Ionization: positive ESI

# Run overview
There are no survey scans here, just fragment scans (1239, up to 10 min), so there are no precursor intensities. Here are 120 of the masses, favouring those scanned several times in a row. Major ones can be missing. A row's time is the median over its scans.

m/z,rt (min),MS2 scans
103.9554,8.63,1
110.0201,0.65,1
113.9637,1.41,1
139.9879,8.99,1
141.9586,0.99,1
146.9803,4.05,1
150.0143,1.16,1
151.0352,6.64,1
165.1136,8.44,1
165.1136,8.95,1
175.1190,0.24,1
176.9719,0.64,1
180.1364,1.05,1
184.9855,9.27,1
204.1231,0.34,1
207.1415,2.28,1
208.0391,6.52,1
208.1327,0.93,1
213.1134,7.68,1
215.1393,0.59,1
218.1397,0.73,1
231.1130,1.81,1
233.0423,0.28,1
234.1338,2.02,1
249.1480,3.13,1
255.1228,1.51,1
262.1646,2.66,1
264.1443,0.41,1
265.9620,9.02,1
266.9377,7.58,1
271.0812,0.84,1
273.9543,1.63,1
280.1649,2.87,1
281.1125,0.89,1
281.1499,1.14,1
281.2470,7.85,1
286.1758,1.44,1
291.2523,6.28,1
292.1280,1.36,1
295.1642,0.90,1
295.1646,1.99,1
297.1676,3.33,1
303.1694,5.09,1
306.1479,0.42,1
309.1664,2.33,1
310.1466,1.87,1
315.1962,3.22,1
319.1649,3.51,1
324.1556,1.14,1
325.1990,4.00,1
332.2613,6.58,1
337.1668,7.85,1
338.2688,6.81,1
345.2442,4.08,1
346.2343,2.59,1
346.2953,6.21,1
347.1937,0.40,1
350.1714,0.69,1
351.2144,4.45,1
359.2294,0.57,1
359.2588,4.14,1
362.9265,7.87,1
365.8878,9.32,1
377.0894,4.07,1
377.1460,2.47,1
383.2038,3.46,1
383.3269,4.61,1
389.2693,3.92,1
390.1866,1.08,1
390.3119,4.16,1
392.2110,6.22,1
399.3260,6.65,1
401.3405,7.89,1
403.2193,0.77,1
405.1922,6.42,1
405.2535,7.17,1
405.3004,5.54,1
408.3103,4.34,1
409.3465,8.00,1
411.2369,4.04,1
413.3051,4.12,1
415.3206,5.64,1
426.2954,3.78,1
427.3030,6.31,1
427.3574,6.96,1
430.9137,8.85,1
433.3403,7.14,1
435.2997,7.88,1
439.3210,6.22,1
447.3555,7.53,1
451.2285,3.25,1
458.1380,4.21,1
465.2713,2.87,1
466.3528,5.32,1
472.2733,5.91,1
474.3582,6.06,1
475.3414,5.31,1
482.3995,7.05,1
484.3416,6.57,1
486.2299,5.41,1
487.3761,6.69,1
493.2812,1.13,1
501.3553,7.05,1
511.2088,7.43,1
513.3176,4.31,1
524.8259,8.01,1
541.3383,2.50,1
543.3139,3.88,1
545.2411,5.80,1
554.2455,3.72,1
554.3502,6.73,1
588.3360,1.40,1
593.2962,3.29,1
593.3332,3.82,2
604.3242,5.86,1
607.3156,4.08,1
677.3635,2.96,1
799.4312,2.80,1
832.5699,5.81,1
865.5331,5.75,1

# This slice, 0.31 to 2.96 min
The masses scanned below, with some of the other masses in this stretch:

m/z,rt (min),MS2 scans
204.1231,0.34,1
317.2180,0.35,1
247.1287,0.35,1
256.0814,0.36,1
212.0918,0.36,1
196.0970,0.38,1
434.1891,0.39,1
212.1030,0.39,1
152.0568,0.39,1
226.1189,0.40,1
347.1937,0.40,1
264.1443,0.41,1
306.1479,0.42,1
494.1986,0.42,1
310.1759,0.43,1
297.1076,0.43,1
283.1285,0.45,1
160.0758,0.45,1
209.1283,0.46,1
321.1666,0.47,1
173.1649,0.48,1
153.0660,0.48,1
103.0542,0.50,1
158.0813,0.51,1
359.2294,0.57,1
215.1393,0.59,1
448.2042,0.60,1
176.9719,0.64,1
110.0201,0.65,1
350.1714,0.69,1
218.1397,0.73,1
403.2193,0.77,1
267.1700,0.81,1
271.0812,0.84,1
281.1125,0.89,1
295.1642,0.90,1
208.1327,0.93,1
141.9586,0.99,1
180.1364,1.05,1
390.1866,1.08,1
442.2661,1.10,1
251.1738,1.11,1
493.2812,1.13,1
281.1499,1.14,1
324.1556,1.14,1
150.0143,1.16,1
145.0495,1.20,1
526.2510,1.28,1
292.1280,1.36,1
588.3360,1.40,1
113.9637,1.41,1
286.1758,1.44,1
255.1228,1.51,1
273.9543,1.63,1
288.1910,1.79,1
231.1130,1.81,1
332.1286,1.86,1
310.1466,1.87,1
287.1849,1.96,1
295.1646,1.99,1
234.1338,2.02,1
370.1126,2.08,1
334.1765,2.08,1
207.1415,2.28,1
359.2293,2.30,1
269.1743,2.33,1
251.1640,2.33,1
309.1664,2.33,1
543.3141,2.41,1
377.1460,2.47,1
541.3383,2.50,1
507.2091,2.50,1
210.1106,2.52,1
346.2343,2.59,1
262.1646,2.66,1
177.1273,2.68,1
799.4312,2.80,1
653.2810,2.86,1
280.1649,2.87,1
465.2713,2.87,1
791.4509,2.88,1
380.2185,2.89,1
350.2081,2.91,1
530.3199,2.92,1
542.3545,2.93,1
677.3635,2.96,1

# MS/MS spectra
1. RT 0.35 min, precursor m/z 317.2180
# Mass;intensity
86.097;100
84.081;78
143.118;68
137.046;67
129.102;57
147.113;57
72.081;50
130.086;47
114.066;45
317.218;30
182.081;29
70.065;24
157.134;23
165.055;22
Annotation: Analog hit: isoleucylisoleucyllysine | CCC(C)C(N)C(=O)NC(C(=O)NC(CCCCN)C(=O)O)C(C)CC | [M+H]+ | delta -56.0626 | -C4H8. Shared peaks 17, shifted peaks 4. That gives C14H28N4O4 ([M+H]+). The link is tentative.
Assigned peaks:
  70.065 C4H8N+
  72.081 C4H10N+
  84.081 C5H10N+
  86.097 C5H12N+
  114.066 C4H8N3O+
  129.102 C6H13N2O+ loss of C8H16N2O3
  130.086 C6H12NO2+ loss of C8H17N3O2
  143.118 C7H15N2O+ loss of C7H14N2O3
  147.113 C6H15N2O2+ loss of C8H14N2O2
  317.218 C14H29N4O4+ (precursor)

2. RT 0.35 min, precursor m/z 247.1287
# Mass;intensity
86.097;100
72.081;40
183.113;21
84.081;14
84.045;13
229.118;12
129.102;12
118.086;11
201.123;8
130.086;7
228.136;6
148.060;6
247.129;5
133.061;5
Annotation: C10H19N2O5+; most likely C10H18N2O5 as [M+H]+. No structure assigned. (p = 0.98). Class: Carboxylic acids and derivatives.
Chance of each structure for C10H18N2O5 [M+H]+:
  0.13 Ile-Asp, CCC(C)C(N)C(=O)NC(CC(=O)O)C(=O)O
  0.11 Leu-Asp, CC(C)CC(N)C(=O)NC(CC(=O)O)C(=O)O
  0.07 Asp-Ile, CCC(C)C(NC(=O)C(N)CC(=O)O)C(=O)O
  0.69 none of these
Assigned peaks:
  72.081 C4H10N+ loss of C6H9NO5
  84.045 C4H6NO+ loss of C6H13NO4
  84.081 C5H10N+ loss of C5H9NO5
  86.097 C5H12N+ loss of C5H7NO5
  118.086 C5H12NO2+ loss of C5H7NO3
  129.102 C6H13N2O+ loss of C4H6O4
  130.086 C6H12NO2+ loss of C4H7NO3
  133.061 C4H9N2O3+ loss of C6H10O2
  148.060 C5H10NO4+ loss of C5H9NO
  183.113 C9H15N2O2+ loss of CH2O2 + H2O
  201.123 C9H17N2O3+ loss of CH2O2
  229.118 C10H17N2O4+ loss of H2O
  247.129 C10H19N2O5+ (precursor)

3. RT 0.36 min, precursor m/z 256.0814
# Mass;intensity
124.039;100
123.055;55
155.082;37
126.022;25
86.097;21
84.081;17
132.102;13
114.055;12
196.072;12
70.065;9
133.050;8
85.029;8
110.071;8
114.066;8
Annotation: The ion is C11H14NO6+. This scan alone may not settle the call.

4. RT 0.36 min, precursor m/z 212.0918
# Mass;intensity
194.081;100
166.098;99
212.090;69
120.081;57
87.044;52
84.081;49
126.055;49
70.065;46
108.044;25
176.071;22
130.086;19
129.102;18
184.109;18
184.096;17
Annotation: C10H14NO4+; most likely C10H13NO4 as [M+H]+. No structure assigned. (p = 0.75).
Chance of each structure for C10H13NO4 [M+H]+:
  0.14 4-[2-formyl-5-(hydroxymethyl)pyrrol-1-yl]butanoic acid, O=Cc1ccc(CO)n1CCCC(=O)O
  0.86 none of these
Assigned peaks:
  70.065 C4H8N+ loss of C6H6O4
  84.081 C5H10N+ loss of C5H4O4
  87.044 C4H7O2+ loss of C6H7NO2
  108.044 C6H6NO+ loss of C4H8O3
  120.081 C8H10N+ loss of C2H4O4
  126.055 C6H8NO2+ loss of C4H6O2
  130.086 C6H12NO2+ loss of C4H2O2
  176.071 C10H10NO2+ loss of 2 H2O
  184.096 C9H14NO3+ loss of CO
  194.081 C10H12NO3+ loss of H2O
  212.090 C10H14NO4+ (precursor)

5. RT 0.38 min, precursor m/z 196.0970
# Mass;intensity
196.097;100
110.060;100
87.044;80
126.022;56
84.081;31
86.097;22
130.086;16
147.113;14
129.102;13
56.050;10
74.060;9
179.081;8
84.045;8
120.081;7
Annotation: C10H14NO3+; most likely C10H13NO3 as [M+H]+. No structure assigned. (p = 0.85).
Assigned peaks:
  56.050 C3H6N+ loss of C7H8O3
  74.060 C3H8NO+ loss of C7H6O2
  84.045 C4H6NO+ loss of C6H8O2
  84.081 C5H10N+ loss of C5H4O3
  87.044 C4H7O2+ loss of C6H7NO
  110.060 C6H8NO+ loss of C4H6O2
  120.081 C8H10N+ loss of C2H4O3
  130.086 C6H12NO2+ loss of C4H2O
  196.097 C10H14NO3+ (precursor)

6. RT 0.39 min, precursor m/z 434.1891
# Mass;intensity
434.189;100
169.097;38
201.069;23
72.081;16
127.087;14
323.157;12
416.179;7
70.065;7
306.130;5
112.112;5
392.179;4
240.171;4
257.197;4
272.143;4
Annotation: C17H32N5O4S2+; most likely C17H31N5O4S2 as [M+H]+. No structure assigned. (p = 0.87). Class: Carboxylic acids and derivatives.
Assigned peaks:
  70.065 C4H8N+
  72.081 C4H10N+
  112.112 C7H14N+
  127.087 C6H11N2O+
  169.097 C8H13N2O2+
  240.171 C12H22N3O2+ loss of C5H10N2O2S2
  257.197 C12H25N4O2+ loss of C5H7NO2S2
  272.143 C12H22N3O2S+ loss of C5H10N2O2S
  306.130 C12H24N3O2S2+ loss of C5H8N2O2
  323.157 C12H27N4O2S2+ loss of C5H5NO2
  392.179 C15H30N5O3S2+ loss of C2H2O
  416.179 C17H30N5O3S2+ loss of H2O
  434.189 C17H32N5O4S2+ (precursor)

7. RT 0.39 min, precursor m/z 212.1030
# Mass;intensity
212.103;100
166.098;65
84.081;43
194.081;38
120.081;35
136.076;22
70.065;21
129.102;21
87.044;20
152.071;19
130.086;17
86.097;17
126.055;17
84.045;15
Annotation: The ion is C9H14N3O3+. (p = 0.99). Class: Carboxylic acids and derivatives.
Assigned peaks:
  70.065 C4H8N+ loss of C5H6N2O3
  84.045 C4H6NO+ loss of C5H8N2O2
  84.081 C5H10N+ loss of C4H4N2O3
  86.097 C5H12N+ loss of C4H2N2O3
  87.044 C4H7O2+ loss of C5H7N3O
  120.081 C8H10N+ loss of CH4N2O3
  126.055 C6H8NO2+ loss of C3H6N2O
  129.102 C6H13N2O+ loss of C3HNO2
  130.086 C6H12NO2+ loss of C3H2N2O
  136.076 C8H10NO+ loss of CH4N2O2
  152.071 C8H10NO2+ loss of CH4N2O
  166.098 C8H12N3O+ loss of CH2O2
  212.103 C9H14N3O3+ (precursor)

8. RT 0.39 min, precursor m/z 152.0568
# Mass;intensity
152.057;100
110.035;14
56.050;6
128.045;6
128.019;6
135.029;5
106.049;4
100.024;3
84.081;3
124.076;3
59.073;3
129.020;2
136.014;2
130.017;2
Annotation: The ion is C5H6N5O+.

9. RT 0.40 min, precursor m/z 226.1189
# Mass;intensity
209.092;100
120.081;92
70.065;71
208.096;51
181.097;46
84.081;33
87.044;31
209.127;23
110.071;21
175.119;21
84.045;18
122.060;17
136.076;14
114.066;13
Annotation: C10H16N3O3+; most likely C10H15N3O3 as [M+H]+. No structure assigned. (p = 0.78).
Assigned peaks:
  70.065 C4H8N+ loss of C6H8N2O3
  84.045 C4H6NO+ loss of C6H10N2O2
  84.081 C5H10N+ loss of C5H6N2O3
  87.044 C4H7O2+ loss of C6H9N3O
  110.071 C5H8N3+ loss of C5H8O3
  114.066 C4H8N3O+ loss of C6H8O2
  120.081 C8H10N+ loss of C2H6N2O3
  122.060 C7H8NO+ loss of C3H8N2O2
  136.076 C8H10NO+ loss of C2H6N2O2
  181.097 C9H13N2O2+ loss of CH3NO
  209.092 C10H13N2O3+ loss of NH3

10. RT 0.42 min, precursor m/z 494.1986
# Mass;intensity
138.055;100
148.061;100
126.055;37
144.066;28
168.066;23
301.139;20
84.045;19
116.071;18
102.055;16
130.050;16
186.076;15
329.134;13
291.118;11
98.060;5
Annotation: Tentatively CC(=O)NC1C(O)OC(CO)C(O)C1OC(C)C(=O)NC(C)C(=O)NC(CCC(=O)O)C(=O)O or a related isomer (C19H31N3O12, [M+H]+). (p = 0.59).
Assigned peaks:
  84.045 C4H6NO+
  98.060 C5H8NO+
  102.055 C4H8NO2+
  116.071 C5H10NO2+
  126.055 C6H8NO2+
  130.050 C5H8NO3+
  138.055 C7H8NO2+
  144.066 C6H10NO3+
  148.061 C5H10NO4+
  168.066 C8H10NO3+
  186.076 C8H12NO4+
  291.118 C11H19N2O7+
  301.139 C13H21N2O6+ loss of C6H11NO6
  329.134 C14H21N2O7+ loss of C5H11NO5

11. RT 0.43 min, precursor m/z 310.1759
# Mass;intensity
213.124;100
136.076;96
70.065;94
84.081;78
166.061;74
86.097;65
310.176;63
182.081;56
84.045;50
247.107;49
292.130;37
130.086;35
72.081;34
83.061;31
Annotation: Tentatively Pro-Pro-Pro, O=C(O)C1CCCN1C(=O)C1CCCN1C(=O)C1CCCN1 or a related isomer (C15H23N3O4, [M+H]+). (p = 0.69). Class: Polypeptides.
Assigned peaks:
  70.065 C4H8N+
  72.081 C4H10N+
  83.061 C4H7N2+
  84.045 C4H6NO+
  84.081 C5H10N+
  86.097 C5H12N+
  130.086 C6H12NO2+ loss of C9H12N2O2
  136.076 C8H10NO+ loss of C7H14N2O3
  166.061 C7H8N3O2+ loss of C8H16O2
  182.081 C9H12NO3+ loss of C6H12N2O
  213.124 C10H17N2O3+ loss of C5H7NO
  247.107 C13H15N2O3+
  310.176 C15H24N3O4+ (precursor)

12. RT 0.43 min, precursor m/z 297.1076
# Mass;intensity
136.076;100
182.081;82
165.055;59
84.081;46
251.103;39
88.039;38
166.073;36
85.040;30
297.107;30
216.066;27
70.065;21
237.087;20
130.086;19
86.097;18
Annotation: [M+H]+ of C13H16N2O6; probably Aspartyltyrosine, NC(CC(=O)O)C(=O)NC(Cc1ccc(O)cc1)C(=O)O or a near isomer. (p = 0.76). Class: Carboxylic acids and derivatives.
Assigned peaks:
  70.065 C4H8N+
  84.081 C5H10N+
  85.040 C3H5N2O+
  86.097 C5H12N+
  88.039 C3H6NO2+
  130.086 C6H12NO2+ loss of C7H5NO4
  136.076 C8H10NO+ loss of C5H7NO5
  165.055 C9H9O3+ loss of C4H8N2O3
  182.081 C9H12NO3+ loss of C4H5NO3
  216.066 C12H10NO3+
  237.087 C11H13N2O4+ loss of C2H4O2
  251.103 C12H15N2O4+ loss of CH2O2
  297.107 C13H17N2O6+ (precursor)

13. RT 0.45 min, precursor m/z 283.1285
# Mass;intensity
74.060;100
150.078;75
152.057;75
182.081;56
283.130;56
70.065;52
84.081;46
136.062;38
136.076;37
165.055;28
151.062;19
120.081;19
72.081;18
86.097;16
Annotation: Tentatively Thr-Tyr, CC(O)C(N)C(=O)NC(Cc1ccc(O)cc1)C(=O)O or a related isomer (C13H18N2O5, [M+H]+). (p = 0.53). Class: Carboxylic acids and derivatives. This scan alone may not settle the call.
Assigned peaks:
  70.065 C4H8N+
  72.081 C4H10N+
  74.060 C3H8NO+
  84.081 C5H10N+ loss of C8H9NO5
  86.097 C5H12N+ loss of C8H7NO5
  120.081 C8H10N+ loss of C5H9NO5
  136.076 C8H10NO+ loss of C5H9NO4
  165.055 C9H9O3+ loss of C4H10N2O2
  182.081 C9H12NO3+ loss of C4H7NO2
  283.130 C13H19N2O5+ (precursor)

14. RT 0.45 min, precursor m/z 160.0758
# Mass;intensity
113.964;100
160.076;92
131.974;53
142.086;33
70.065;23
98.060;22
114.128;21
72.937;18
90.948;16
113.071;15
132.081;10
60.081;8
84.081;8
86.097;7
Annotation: The ion is C10H10NO+. This scan alone may not settle the call. Much of the strong signal is not assigned to this ion.

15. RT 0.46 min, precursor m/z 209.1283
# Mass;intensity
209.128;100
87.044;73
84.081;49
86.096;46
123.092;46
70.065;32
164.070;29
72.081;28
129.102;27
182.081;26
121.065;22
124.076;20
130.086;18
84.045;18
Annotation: Tentative composition C11H17N2O2+. (p = 0.50).
Assigned peaks:
  70.065 C4H8N+ loss of C7H9NO2
  72.081 C4H10N+ loss of C7H7NO2
  84.045 C4H6NO+ loss of C7H11NO
  84.081 C5H10N+ loss of C6H7NO2
  86.096 C5H12N+ loss of C6H5NO2
  87.044 C4H7O2+ loss of C7H10N2
  121.065 C8H9O+ loss of C3H8N2O
  123.092 C7H11N2+ loss of C4H6O2
  124.076 C7H10NO+ loss of C4H7NO
  129.102 C6H13N2O+ loss of C5H4O
  130.086 C6H12NO2+ loss of C5H5N
  164.070 C9H10NO2+ loss of C2H7N
  209.128 C11H17N2O2+ (precursor)

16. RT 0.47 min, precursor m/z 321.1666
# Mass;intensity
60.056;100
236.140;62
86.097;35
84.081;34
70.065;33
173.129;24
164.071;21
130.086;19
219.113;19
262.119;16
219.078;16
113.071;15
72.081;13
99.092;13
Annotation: Small ions: 173.129 C8H17N2O2+, 130.086 C6H12NO2+, 113.071 C5H9N2O+, 99.092 C5H11N2+, 86.097 C5H12N+, 84.081 C5H10N+, 72.081 C4H10N+, 70.065 C4H8N+. Possible markers: 86.097 (leucine or isoleucine immonium), 84.081 (lysine or pipecolate immonium), 70.065 (proline immonium). Candidate ion formulas, none certain: C14H21N6O3+ 0.25. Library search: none.

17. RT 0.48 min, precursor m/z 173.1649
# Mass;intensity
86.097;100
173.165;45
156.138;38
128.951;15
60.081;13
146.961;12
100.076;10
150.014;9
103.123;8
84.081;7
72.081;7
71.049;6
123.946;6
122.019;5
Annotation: C9H21N2O+; most likely C9H20N2O as [M+H]+. No structure assigned. (p = 0.93).
Assigned peaks:
  60.081 C3H10N+ loss of C6H11NO
  71.049 C4H7O+ loss of C5H14N2
  72.081 C4H10N+ loss of C5H11NO
  84.081 C5H10N+ loss of C4H11NO
  86.097 C5H12N+ loss of C4H9NO
  100.076 C5H10NO+ loss of C4H11N
  103.123 C5H15N2+ loss of C4H6O
  156.138 C9H18NO+ loss of NH3
  173.165 C9H21N2O+ (precursor)

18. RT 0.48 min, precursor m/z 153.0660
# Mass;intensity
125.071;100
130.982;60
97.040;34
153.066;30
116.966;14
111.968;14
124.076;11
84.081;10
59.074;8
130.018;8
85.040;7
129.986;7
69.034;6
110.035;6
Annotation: The ion is C7H9N2O2+. (p = 0.92).
Chance of each structure for C7H10N2O3 [M+H-H2O]+:
  0.41 4-(2-oxo-1H-imidazol-3-yl)butanoic acid, O=C(O)CCCn1cc[nH]c1=O
  0.59 none of these
Assigned peaks:
  69.034 C4H5O+ loss of C3H4N2O
  85.040 C3H5N2O+ loss of C4H4O
  97.040 C4H5N2O+ loss of C3H4O
  125.071 C6H9N2O+ loss of CO
  153.066 C7H9N2O2+ (precursor)

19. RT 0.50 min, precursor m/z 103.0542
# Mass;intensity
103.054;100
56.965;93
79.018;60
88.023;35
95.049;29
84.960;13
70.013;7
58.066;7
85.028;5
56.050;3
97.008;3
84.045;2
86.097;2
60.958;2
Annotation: The ion is C8H7+. Possibly formed in the source. Much of the strong signal is not assigned to this ion.

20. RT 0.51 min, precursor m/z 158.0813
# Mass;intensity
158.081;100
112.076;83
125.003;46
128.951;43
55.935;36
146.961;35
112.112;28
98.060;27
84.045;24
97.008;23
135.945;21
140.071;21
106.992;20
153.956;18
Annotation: C7H12NO3+; most likely C7H11NO3 as [M+H]+. No structure assigned.

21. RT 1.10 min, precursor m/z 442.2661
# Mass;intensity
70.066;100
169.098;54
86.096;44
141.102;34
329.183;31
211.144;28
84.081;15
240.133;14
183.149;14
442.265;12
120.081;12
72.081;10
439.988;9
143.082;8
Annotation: C20H36N5O6+; most likely C20H35N5O6 as [M+H]+. No structure assigned. (p = 0.93).
Chance of each structure for C20H35N5O6 [M+H]+:
  0.11 CC(C)CC(NC(=O)C(C)NC(=O)C1CCCN1)C(=O)NC(C)C(=O)NC(C)C(=O)O (in silico)
  0.05 CCC(C)C(NC(=O)C(C)NC(=O)C1CCCN1)C(=O)NC(C)C(=O)NC(C)C(=O)O (in silico)
  0.84 none of these
Assigned peaks:
  70.066 C4H8N+
  72.081 C4H10N+
  84.081 C5H10N+
  86.096 C5H12N+
  120.081 C8H10N+
  141.102 C7H13N2O+
  143.082 C6H11N2O2+
  169.098 C8H13N2O2+
  183.149 C10H19N2O+
  211.144 C11H19N2O2+
  240.133 C11H18N3O3+
  329.183 C14H25N4O5+ loss of C6H11NO
  442.265 C20H36N5O6+ (precursor)

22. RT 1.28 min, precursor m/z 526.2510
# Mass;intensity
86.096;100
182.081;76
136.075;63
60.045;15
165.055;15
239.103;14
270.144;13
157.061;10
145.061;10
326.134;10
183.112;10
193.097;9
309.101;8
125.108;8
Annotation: C23H36N5O9+; most likely C23H35N5O9 as [M+H]+. No structure assigned. (p = 0.92). Class: Polypeptides.
Chance of each structure for C23H35N5O9 [M+H]+:
  0.21 CC(C)CC(N)C(=O)NC(CO)C(=O)NC(CO)C(=O)NCC(=O)NC(Cc1ccc(O)cc1)C(=O)O (in silico)
  0.79 none of these
Assigned peaks:
  60.045 C2H6NO+
  86.096 C5H12N+
  125.108 C7H13N2+
  136.075 C8H10NO+
  145.061 C5H9N2O3+
  157.061 C6H9N2O3+
  165.055 C9H9O3+
  182.081 C9H12NO3+
  183.112 C9H15N2O2+
  193.097 C10H13N2O2+
  239.103 C11H15N2O4+
  270.144 C12H20N3O4+
  326.134 C14H20N3O6+

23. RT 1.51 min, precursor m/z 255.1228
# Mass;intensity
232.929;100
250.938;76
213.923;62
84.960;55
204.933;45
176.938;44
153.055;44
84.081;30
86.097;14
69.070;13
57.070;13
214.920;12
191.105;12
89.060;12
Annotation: Small ions: 153.055 C8H9O3+, 89.060 C4H9O2+, 86.097 C5H12N+, 84.081 C5H10N+, 69.070 C5H9+, 57.070 C4H9+. Possible markers: 84.081 (lysine or pipecolate immonium). Formula: undetermined. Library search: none.

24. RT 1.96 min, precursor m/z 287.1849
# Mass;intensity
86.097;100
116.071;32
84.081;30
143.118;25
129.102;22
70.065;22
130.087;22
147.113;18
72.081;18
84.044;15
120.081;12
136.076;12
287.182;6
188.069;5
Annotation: Small ions: 143.118 C7H15N2O+, 136.076 C8H10NO+, 129.102 C6H13N2O+, 120.081 C8H10N+, 86.097 C5H12N+, 84.081 C5H10N+, 84.044 C4H6NO+, 72.081 C4H10N+, 70.065 C4H8N+. Possible markers: 86.097 (leucine or isoleucine immonium), 84.081 (lysine or pipecolate immonium), 84.044 (glutamate or glutamine fragment). Formula: undetermined. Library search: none.

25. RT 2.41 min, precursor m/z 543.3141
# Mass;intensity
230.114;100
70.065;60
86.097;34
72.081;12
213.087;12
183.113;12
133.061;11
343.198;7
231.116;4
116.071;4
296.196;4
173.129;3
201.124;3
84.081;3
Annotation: C24H43N6O8+; most likely C24H42N6O8 as [M+H]+. No structure assigned. (p = 0.94).
Assigned peaks:
  70.065 C4H8N+
  72.081 C4H10N+
  86.097 C5H12N+
  133.061 C4H9N2O3+
  183.113 C9H15N2O2+
  213.087 C9H13N2O4+
  230.114 C9H16N3O4+
  343.198 C15H27N4O5+

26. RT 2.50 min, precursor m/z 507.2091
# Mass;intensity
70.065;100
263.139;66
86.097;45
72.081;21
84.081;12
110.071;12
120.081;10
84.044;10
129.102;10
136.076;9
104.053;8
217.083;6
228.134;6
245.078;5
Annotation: The ion is C23H31N4O9+. (p = 0.99). Class: Polypeptides.
Assigned peaks:
  70.065 C4H8N+
  72.081 C4H10N+
  84.044 C4H6NO+
  84.081 C5H10N+
  86.097 C5H12N+
  110.071 C5H8N3+
  120.081 C8H10N+
  129.102 C6H13N2O+
  136.076 C8H10NO+
  217.083 C8H13N2O5+
  228.134 C10H18N3O3+
  245.078 C9H13N2O6+
  263.139 C14H19N2O3+

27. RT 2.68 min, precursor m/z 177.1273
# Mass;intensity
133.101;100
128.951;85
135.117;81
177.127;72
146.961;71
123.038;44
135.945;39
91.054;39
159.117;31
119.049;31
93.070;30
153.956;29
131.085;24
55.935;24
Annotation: The ion is C12H17O+. (p = 1.00).
Assigned peaks:
  91.054 C7H7+ loss of C5H10O
  93.070 C7H9+ loss of C5H8O
  119.049 C8H7O+ loss of C4H10
  131.085 C10H11+ loss of C2H6O
  133.101 C10H13+ loss of C2H4O
  135.117 C10H15+ loss of C2H2O
  159.117 C12H15+ loss of H2O
  177.127 C12H17O+ (precursor)

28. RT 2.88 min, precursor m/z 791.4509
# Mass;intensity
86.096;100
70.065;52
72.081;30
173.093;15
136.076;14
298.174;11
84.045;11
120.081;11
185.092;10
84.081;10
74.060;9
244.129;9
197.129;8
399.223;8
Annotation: Small ions: 136.076 C8H10NO+, 120.081 C8H10N+, 86.096 C5H12N+, 84.081 C5H10N+, 84.045 C4H6NO+, 74.060 C3H8NO+, 72.081 C4H10N+, 70.065 C4H8N+. Possible markers: 86.096 (leucine or isoleucine immonium), 70.065 (proline immonium). Formula: undetermined. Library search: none.

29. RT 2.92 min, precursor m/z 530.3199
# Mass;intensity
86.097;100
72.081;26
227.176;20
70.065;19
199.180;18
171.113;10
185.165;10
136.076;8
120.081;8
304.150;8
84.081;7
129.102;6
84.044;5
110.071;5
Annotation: C24H44N5O8+; most likely C24H43N5O8 as [M+H]+. No structure assigned. (p = 0.98).
Assigned peaks:
  70.065 C4H8N+
  72.081 C4H10N+
  84.044 C4H6NO+
  84.081 C5H10N+
  86.097 C5H12N+
  110.071 C5H8N3+
  120.081 C8H10N+
  129.102 C6H13N2O+
  136.076 C8H10NO+
  171.113 C8H15N2O2+
  185.165 C10H21N2O+
  199.180 C11H23N2O+
  227.176 C12H23N2O2+
  304.150 C12H22N3O6+

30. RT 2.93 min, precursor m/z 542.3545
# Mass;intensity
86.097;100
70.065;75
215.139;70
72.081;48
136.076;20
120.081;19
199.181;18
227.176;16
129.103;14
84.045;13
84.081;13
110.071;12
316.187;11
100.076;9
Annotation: Tentatively CCC(C)C(NC(=O)C(N)CC(C)C)C(=O)NC(C(=O)NC(C(=O)N1CCCC1C(=O)O)C(C)O)C(C)C or a related isomer (C26H47N5O7, [M+H]+). (p = 0.51).
Assigned peaks:
  70.065 C4H8N+
  72.081 C4H10N+
  84.045 C4H6NO+
  84.081 C5H10N+
  86.097 C5H12N+
  100.076 C5H10NO+
  110.071 C5H8N3+
  120.081 C8H10N+
  129.103 C6H13N2O+
  136.076 C8H10NO+
  199.181 C11H23N2O+
  215.139 C10H19N2O3+
  227.176 C12H23N2O2+
  316.187 C14H26N3O5+

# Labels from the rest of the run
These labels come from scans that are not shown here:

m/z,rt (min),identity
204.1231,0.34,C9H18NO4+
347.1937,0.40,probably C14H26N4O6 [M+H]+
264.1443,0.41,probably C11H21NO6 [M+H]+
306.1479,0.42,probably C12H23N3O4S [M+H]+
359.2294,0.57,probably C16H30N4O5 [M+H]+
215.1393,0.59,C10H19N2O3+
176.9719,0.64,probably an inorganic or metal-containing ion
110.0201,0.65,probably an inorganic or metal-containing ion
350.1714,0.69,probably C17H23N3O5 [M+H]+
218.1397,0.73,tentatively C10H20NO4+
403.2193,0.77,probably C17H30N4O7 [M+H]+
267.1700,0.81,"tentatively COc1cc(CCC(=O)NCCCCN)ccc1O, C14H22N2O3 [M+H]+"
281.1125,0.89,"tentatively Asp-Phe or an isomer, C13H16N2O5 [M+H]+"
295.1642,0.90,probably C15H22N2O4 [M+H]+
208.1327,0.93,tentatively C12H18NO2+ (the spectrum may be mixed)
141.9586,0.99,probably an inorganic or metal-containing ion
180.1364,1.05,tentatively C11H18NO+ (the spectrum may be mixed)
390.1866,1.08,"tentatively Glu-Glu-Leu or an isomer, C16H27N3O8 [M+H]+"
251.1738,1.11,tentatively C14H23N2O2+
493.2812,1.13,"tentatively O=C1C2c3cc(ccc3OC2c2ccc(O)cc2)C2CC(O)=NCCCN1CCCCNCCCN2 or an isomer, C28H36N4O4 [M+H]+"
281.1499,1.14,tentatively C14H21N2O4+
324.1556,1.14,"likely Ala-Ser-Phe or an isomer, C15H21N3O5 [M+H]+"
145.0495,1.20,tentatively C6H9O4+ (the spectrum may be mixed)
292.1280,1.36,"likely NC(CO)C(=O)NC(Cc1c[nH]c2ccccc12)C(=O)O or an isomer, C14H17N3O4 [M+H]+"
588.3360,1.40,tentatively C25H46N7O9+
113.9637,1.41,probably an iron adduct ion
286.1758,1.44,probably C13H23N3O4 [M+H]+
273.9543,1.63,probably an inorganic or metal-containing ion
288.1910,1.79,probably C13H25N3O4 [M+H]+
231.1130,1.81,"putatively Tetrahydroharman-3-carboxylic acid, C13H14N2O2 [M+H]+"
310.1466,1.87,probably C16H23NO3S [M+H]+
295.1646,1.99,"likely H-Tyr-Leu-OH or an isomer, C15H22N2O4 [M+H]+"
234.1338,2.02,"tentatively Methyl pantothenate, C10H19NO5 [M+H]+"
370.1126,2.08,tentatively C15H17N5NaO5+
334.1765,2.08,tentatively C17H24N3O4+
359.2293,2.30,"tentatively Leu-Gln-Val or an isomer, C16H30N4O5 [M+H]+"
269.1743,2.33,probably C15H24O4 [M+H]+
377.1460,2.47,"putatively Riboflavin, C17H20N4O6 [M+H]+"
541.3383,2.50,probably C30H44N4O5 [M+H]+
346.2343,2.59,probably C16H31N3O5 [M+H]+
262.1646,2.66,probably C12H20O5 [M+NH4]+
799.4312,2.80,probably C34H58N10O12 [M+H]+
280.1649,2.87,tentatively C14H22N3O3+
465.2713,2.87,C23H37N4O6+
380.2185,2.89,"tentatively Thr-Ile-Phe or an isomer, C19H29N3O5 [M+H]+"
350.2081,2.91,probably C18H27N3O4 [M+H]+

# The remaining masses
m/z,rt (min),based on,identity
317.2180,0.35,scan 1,probably C14H28N4O4 [M+H]+
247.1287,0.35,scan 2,probably C10H18N2O5 [M+H]+
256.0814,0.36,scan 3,probably C11H14NO6+
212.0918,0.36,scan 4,probably C10H13NO4 [M+H]+
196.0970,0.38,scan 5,probably C10H13NO3 [M+H]+
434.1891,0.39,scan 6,probably C17H31N5O4S2 [M+H]+
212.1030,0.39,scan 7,C9H14N3O3+
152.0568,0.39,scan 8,probably C5H6N5O+
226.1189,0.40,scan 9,probably C10H15N3O3 [M+H]+
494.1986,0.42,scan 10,"tentatively CC(=O)NC1C(O)OC(CO)C(O)C1OC(C)C(=O)NC(C)C(=O)NC(CCC(=O)O)C(=O)O or an isomer, C19H31N3O12 [M+H]+"
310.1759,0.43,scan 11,"tentatively Pro-Pro-Pro or an isomer, C15H23N3O4 [M+H]+"
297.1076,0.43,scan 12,"likely Aspartyltyrosine or an isomer, C13H16N2O6 [M+H]+"
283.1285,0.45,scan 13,"tentatively Thr-Tyr or an isomer, C13H18N2O5 [M+H]+"
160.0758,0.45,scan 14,probably C10H10NO+ (the spectrum may be mixed)
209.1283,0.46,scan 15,tentatively C11H17N2O2+
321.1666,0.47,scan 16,unassigned
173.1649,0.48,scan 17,probably C9H20N2O [M+H]+
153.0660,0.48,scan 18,C7H9N2O2+
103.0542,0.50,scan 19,probably C8H7+ (the spectrum may be mixed)
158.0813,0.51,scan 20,probably C7H11NO3 [M+H]+
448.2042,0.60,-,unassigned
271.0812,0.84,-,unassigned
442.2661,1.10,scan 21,probably C20H35N5O6 [M+H]+
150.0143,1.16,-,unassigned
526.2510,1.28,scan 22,probably C23H35N5O9 [M+H]+
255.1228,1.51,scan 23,unassigned
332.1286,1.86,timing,probably [M+Na]+ of the molecule that gives 310.1466 (C16H23NO3S)
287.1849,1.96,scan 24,unassigned
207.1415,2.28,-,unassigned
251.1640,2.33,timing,probably [M+H-H2O]+ of the molecule that gives 269.1743 (C15H24O4)
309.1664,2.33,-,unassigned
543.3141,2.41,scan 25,probably C24H42N6O8 [M+H]+
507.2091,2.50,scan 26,C23H31N4O9+
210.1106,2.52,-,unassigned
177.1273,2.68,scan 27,C12H17O+
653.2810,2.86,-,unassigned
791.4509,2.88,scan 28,unassigned
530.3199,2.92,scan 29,probably C24H43N5O8 [M+H]+
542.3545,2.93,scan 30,"tentatively CCC(C)C(NC(=O)C(N)CC(C)C)C(=O)NC(C(=O)NC(C(=O)N1CCCC1C(=O)O)C(C)O)C(C)C or an isomer, C26H47N5O7 [M+H]+"
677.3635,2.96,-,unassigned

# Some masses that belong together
- At 1.87 min, 2 masses probably come from one molecule, C16H23NO3S: 310.1466 [M+H]+ and 332.1286 [M+Na]+.
- At 2.33 min, 2 masses probably come from one molecule, C15H24O4: 269.1743 [M+H]+ and 251.1640 [M+H-H2O]+.